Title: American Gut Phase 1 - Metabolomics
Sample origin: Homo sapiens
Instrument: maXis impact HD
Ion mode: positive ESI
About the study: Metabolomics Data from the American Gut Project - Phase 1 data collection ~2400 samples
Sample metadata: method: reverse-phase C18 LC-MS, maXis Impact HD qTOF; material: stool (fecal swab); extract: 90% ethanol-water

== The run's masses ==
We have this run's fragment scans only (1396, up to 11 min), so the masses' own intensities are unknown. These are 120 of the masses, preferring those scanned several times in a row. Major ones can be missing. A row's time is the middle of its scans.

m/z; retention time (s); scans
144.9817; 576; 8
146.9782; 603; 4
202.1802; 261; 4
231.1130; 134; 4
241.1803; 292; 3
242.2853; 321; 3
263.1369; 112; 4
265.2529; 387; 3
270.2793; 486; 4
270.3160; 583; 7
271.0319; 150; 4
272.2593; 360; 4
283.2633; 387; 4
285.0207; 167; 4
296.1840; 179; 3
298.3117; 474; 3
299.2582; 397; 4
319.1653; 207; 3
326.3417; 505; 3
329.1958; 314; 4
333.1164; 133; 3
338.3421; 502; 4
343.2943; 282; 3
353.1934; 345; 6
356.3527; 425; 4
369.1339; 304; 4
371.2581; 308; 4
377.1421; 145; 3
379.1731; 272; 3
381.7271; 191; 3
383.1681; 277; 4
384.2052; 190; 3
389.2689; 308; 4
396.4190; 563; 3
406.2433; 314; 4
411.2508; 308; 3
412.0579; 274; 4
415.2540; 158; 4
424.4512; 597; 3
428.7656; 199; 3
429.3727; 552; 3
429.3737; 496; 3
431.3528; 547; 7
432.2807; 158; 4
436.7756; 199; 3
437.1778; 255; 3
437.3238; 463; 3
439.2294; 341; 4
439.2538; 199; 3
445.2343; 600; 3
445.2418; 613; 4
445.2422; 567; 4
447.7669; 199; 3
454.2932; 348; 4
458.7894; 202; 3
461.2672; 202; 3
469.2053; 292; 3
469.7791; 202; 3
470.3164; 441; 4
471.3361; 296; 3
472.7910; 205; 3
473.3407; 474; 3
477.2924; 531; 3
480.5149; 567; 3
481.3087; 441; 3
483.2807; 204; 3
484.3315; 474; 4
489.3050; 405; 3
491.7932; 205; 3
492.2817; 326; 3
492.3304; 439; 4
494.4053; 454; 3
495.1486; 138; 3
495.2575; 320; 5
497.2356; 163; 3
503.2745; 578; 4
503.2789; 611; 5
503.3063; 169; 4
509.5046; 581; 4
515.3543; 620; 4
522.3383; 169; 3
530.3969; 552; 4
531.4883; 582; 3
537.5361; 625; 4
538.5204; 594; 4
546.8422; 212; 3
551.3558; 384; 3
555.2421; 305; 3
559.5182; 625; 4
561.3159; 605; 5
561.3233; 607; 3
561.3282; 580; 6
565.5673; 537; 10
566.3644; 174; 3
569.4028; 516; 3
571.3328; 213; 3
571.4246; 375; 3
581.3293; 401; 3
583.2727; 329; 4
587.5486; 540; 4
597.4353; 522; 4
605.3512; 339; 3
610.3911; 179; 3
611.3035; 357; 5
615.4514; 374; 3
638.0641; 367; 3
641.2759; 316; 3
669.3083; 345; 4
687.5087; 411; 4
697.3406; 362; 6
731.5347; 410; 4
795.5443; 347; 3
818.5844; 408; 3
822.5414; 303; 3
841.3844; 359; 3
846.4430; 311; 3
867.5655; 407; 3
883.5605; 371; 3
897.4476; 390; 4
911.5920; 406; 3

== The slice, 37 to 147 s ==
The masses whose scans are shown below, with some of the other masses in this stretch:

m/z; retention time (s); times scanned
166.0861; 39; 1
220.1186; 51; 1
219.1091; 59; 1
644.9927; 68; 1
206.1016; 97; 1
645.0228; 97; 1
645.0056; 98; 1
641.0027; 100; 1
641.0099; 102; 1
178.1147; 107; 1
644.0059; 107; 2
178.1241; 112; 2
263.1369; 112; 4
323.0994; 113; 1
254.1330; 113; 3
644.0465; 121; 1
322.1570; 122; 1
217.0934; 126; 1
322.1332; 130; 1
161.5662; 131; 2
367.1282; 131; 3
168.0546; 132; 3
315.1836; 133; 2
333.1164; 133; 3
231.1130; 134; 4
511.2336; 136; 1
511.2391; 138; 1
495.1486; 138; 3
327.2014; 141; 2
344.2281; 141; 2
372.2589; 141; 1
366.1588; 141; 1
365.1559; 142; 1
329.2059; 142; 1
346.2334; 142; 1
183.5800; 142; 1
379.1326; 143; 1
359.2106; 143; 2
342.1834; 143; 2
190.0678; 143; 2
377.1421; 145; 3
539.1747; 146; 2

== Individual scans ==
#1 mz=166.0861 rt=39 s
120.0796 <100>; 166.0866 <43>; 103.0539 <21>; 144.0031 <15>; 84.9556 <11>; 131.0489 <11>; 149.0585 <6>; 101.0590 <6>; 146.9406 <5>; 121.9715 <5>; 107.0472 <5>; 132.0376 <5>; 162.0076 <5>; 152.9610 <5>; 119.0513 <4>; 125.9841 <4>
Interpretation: Ion formula C9H12NO2+; adduct and structure open. This scan alone may not settle the call. Estimated probability 0.97.
Peak formulas, by exact mass: 101.0590 C5H9O2+; 103.0539 C8H7+; 120.0796 C8H10N+; 131.0489 C9H7O+; 149.0585 C9H9O2+; 166.0866 C9H12NO2+ precursor

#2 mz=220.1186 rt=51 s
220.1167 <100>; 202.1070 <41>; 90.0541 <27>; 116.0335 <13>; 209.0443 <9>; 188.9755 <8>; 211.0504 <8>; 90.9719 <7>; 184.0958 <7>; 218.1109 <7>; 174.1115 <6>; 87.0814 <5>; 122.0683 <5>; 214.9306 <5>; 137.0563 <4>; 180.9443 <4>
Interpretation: Tentatively pantothenic acid, CC(C)(CO)C(O)C(=O)NCCC(=O)O or a related isomer (C9H17NO5, [M+H]+). Estimated probability 0.60.
Peak formulas, by exact mass: 90.0541 C3H8NO2+; 116.0335 C4H6NO3+; 174.1115 C8H16NO3+; 184.0958 C9H14NO3+; 202.1070 C9H16NO4+; 220.1167 C9H18NO5+ precursor
Structure candidates for C9H17NO5 [M+H]+, most likely first: pantothenic acid, CC(C)(CO)C(O)C(=O)NCCC(=O)O: 0.39; 3-(2-carboxyethylamino)-3-hydroxy-2,2-dimethylbutanoic acid, CC(O)(NCCC(=O)O)C(C)(C)C(=O)O: 0.04; none of these: 0.57

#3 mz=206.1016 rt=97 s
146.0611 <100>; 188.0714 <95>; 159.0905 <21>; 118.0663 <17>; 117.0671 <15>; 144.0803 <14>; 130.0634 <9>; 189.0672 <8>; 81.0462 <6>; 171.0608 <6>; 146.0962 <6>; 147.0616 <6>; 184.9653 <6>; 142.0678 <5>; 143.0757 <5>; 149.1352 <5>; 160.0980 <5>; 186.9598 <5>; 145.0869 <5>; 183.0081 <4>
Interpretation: Not annotated.

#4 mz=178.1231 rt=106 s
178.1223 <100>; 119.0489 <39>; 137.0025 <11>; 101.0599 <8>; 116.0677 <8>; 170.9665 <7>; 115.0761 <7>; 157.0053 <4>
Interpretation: Best ion formula, uncertain: C11H16NO+.

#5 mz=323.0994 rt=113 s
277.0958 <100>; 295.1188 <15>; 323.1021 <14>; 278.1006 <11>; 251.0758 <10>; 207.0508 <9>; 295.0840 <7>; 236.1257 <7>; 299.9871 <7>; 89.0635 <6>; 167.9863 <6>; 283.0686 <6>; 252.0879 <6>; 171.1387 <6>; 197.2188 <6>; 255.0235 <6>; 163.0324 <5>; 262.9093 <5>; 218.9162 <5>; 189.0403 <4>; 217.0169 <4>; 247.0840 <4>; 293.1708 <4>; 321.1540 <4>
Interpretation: Best ion formula, uncertain: C11H20N2O7P+. Estimated probability 0.58.
Peak formulas, by exact mass: 247.0840 C9H16N2O4P+; 277.0958 C10H18N2O5P+; 283.0686 C8H16N2O7P+; 323.1021 C11H20N2O7P+ precursor
Structure candidates for C11H19N2O7P [M+H]+, most likely first: CC(C)(C)c1onc(OCP(=O)(O)O)c1CC(N)C(=O)O: 0.38; none of these: 0.62

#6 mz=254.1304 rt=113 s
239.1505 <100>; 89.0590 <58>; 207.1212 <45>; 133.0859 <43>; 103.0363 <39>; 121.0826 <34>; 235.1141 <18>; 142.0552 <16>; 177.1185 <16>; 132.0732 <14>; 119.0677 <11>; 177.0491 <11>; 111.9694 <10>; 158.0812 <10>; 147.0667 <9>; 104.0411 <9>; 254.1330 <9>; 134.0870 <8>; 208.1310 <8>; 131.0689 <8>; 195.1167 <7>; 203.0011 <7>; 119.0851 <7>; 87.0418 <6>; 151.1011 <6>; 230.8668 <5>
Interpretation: Small ions: 119.0851 C9H11+.

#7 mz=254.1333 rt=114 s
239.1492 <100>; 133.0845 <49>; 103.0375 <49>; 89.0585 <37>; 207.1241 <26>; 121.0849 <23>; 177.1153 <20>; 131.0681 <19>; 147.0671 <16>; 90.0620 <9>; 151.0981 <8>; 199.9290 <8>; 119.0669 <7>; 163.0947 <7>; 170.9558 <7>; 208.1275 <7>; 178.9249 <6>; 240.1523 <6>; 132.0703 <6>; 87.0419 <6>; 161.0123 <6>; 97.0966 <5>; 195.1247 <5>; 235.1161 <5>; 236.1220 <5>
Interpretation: Small ions: 121.0849 C5H13O3+, 89.0585 C4H9O2+.

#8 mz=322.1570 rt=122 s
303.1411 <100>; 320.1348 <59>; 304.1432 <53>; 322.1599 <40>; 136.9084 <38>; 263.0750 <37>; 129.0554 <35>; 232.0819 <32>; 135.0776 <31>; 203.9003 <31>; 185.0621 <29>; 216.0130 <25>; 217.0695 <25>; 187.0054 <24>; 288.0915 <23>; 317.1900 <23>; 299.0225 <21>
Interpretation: Best ion formula, uncertain: C19H20N3O2+. This scan alone may not settle the call.

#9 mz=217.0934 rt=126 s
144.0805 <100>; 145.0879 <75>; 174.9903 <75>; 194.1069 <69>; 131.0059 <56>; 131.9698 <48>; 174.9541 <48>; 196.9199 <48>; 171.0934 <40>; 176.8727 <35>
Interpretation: Best ion formula, uncertain: C10H14N2NaO2+. This scan alone may not settle the call.

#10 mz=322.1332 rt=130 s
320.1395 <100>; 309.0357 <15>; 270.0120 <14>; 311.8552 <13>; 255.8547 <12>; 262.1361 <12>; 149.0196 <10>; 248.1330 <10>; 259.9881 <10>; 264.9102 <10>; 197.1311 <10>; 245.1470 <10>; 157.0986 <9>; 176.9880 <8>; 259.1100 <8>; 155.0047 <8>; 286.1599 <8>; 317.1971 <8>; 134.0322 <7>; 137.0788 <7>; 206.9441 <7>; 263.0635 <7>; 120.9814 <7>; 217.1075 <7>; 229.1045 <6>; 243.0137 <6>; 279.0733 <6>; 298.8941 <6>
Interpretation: Neutral losses: C2H2O3 to 248.1330.

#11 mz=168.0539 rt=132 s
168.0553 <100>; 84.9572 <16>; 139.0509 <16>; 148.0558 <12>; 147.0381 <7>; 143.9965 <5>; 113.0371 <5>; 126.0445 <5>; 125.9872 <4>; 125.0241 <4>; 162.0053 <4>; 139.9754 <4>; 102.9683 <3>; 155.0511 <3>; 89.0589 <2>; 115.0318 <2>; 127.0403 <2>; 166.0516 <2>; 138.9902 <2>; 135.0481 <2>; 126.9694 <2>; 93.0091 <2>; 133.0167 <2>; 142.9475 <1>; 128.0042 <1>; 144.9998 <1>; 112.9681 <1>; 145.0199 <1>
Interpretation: Neutral losses: H2O + NH3 to 133.0167. Small ions: 125.0241 C6H5O3+, 89.0589 C4H9O2+.

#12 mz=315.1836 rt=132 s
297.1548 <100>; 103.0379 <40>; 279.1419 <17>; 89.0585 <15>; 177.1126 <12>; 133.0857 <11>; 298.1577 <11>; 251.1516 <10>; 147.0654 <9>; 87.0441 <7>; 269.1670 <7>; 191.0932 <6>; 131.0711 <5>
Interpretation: Reads as magnesium adduct ion (MgC15H31O3S+). Estimated probability 0.50.

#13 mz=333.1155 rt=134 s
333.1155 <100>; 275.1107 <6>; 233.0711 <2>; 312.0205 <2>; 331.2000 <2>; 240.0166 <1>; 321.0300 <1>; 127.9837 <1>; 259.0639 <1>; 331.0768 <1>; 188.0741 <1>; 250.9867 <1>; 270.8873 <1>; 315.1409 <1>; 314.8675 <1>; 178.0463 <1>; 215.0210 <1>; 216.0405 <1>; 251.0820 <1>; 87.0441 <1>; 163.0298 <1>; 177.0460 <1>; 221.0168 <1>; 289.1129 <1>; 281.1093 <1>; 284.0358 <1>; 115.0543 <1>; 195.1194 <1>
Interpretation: Best ion formula, uncertain: C12H22NaO9+. This scan alone may not settle the call.

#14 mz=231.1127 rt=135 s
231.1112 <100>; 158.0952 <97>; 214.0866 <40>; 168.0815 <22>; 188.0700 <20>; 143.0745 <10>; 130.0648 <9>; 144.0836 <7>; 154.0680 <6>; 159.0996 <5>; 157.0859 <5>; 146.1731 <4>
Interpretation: Likely Tetrahydroharman-3-carboxylic acid, CC1NC(C(=O)O)Cc2c1[nH]c1ccccc21 (C13H14N2O2, [M+H]+). Estimated probability 0.77. Likely class: Harmala alkaloids. This scan alone may not settle the call.
Peak formulas, by exact mass: 130.0648 C9H8N+ indolylmethyl (quinolinium); 158.0952 C11H12N+; 188.0700 C11H10NO2+; 214.0866 C13H12NO2+; 231.1112 C13H15N2O2+ precursor
Structure candidates for C13H14N2O2 [M+H]+, most likely first: Tetrahydroharman-3-carboxylic acid, CC1NC(C(=O)O)Cc2c1[nH]c1ccccc21: 0.77; none of these: 0.23

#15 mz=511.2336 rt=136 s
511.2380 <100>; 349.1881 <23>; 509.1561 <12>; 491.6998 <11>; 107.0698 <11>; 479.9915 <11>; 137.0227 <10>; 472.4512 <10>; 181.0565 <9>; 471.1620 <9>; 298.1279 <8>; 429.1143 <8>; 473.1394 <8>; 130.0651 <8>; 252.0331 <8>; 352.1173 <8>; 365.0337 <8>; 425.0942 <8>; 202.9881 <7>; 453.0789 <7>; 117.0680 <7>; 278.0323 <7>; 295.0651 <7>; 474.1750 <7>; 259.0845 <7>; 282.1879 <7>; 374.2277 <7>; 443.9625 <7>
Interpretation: Small ions: 130.0651 C9H8N+, 107.0698 C4H11O3+.

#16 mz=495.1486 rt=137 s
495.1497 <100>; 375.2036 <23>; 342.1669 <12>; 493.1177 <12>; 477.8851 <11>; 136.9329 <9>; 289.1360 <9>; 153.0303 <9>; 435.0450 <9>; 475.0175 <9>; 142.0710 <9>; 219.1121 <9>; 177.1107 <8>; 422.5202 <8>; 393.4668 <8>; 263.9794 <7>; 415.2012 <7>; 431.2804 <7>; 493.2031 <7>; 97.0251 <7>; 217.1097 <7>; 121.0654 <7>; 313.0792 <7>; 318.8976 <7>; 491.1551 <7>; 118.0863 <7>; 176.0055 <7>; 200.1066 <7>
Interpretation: Small ions: 121.0654 C8H9O+, 118.0863 C5H12NO2+.

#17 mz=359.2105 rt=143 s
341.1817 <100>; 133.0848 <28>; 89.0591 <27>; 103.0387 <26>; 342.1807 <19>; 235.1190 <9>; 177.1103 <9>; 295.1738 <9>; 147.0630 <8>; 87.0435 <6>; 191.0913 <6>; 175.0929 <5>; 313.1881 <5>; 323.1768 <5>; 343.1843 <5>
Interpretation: Reads as magnesium adduct ion (MgC17H35O4S+). Estimated probability 0.81.

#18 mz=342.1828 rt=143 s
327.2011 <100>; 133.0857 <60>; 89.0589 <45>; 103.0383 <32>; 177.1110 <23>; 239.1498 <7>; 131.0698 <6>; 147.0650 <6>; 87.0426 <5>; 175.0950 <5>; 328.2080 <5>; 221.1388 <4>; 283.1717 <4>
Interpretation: Reads as magnesium adduct ion (MgC18H28N3S+). Estimated probability 0.64.

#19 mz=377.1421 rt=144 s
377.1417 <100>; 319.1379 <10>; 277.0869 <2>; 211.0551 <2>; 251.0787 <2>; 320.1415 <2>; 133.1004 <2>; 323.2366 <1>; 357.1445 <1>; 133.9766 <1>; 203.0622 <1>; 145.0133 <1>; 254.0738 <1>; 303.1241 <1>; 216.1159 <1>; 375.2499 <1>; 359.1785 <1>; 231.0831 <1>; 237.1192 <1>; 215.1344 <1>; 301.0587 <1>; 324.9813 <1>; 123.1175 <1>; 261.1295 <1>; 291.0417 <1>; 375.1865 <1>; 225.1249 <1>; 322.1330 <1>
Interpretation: Best ion formula, uncertain: C14H26NaO10+. This scan alone may not settle the call.

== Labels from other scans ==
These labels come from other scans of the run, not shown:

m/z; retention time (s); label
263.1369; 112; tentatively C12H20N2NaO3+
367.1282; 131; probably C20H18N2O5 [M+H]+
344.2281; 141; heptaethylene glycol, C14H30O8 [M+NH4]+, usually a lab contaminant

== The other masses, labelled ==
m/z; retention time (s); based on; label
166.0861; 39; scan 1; probably C9H12NO2+
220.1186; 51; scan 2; tentatively pantothenic acid or an isomer, C9H17NO5 [M+H]+
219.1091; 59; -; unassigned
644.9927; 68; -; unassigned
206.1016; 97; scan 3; unassigned
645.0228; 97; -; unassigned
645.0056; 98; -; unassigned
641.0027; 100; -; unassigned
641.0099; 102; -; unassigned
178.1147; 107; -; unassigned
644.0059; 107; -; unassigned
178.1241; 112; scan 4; tentatively C11H16NO+
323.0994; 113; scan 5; tentatively C11H20N2O7P+
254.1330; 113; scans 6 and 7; unassigned
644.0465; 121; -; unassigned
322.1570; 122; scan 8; tentatively C19H20N3O2+
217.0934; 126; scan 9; tentatively C10H14N2NaO2+
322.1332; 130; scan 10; unassigned
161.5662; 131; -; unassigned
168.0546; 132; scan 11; unassigned
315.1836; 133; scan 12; probably a magnesium adduct ion, in a PEG-type series, so probably a contaminant
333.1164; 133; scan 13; tentatively C12H22NaO9+
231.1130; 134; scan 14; likely Tetrahydroharman-3-carboxylic acid, C13H14N2O2 [M+H]+
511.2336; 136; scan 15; unassigned
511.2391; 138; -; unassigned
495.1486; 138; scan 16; unassigned
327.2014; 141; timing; probably [M+H]+ of the molecule that gives 344.2281 (heptaethylene glycol), usually a lab contaminant
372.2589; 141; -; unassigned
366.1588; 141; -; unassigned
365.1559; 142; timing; probably [M+K]+ of the molecule that gives 344.2281 (heptaethylene glycol), usually a lab contaminant
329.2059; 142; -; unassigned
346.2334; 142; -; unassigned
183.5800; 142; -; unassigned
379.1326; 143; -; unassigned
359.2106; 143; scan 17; probably a magnesium adduct ion, in a PEG-type series, so probably a contaminant
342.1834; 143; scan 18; probably a magnesium adduct ion
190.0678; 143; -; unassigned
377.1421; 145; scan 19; tentatively C14H26NaO10+
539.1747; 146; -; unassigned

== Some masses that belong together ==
- At 141 s, 3 masses probably come from one molecule, heptaethylene glycol (C14H30O8), usually a lab contaminant: 344.2281 [M+NH4]+, 327.2014 [M+H]+ and 365.1559 [M+K]+.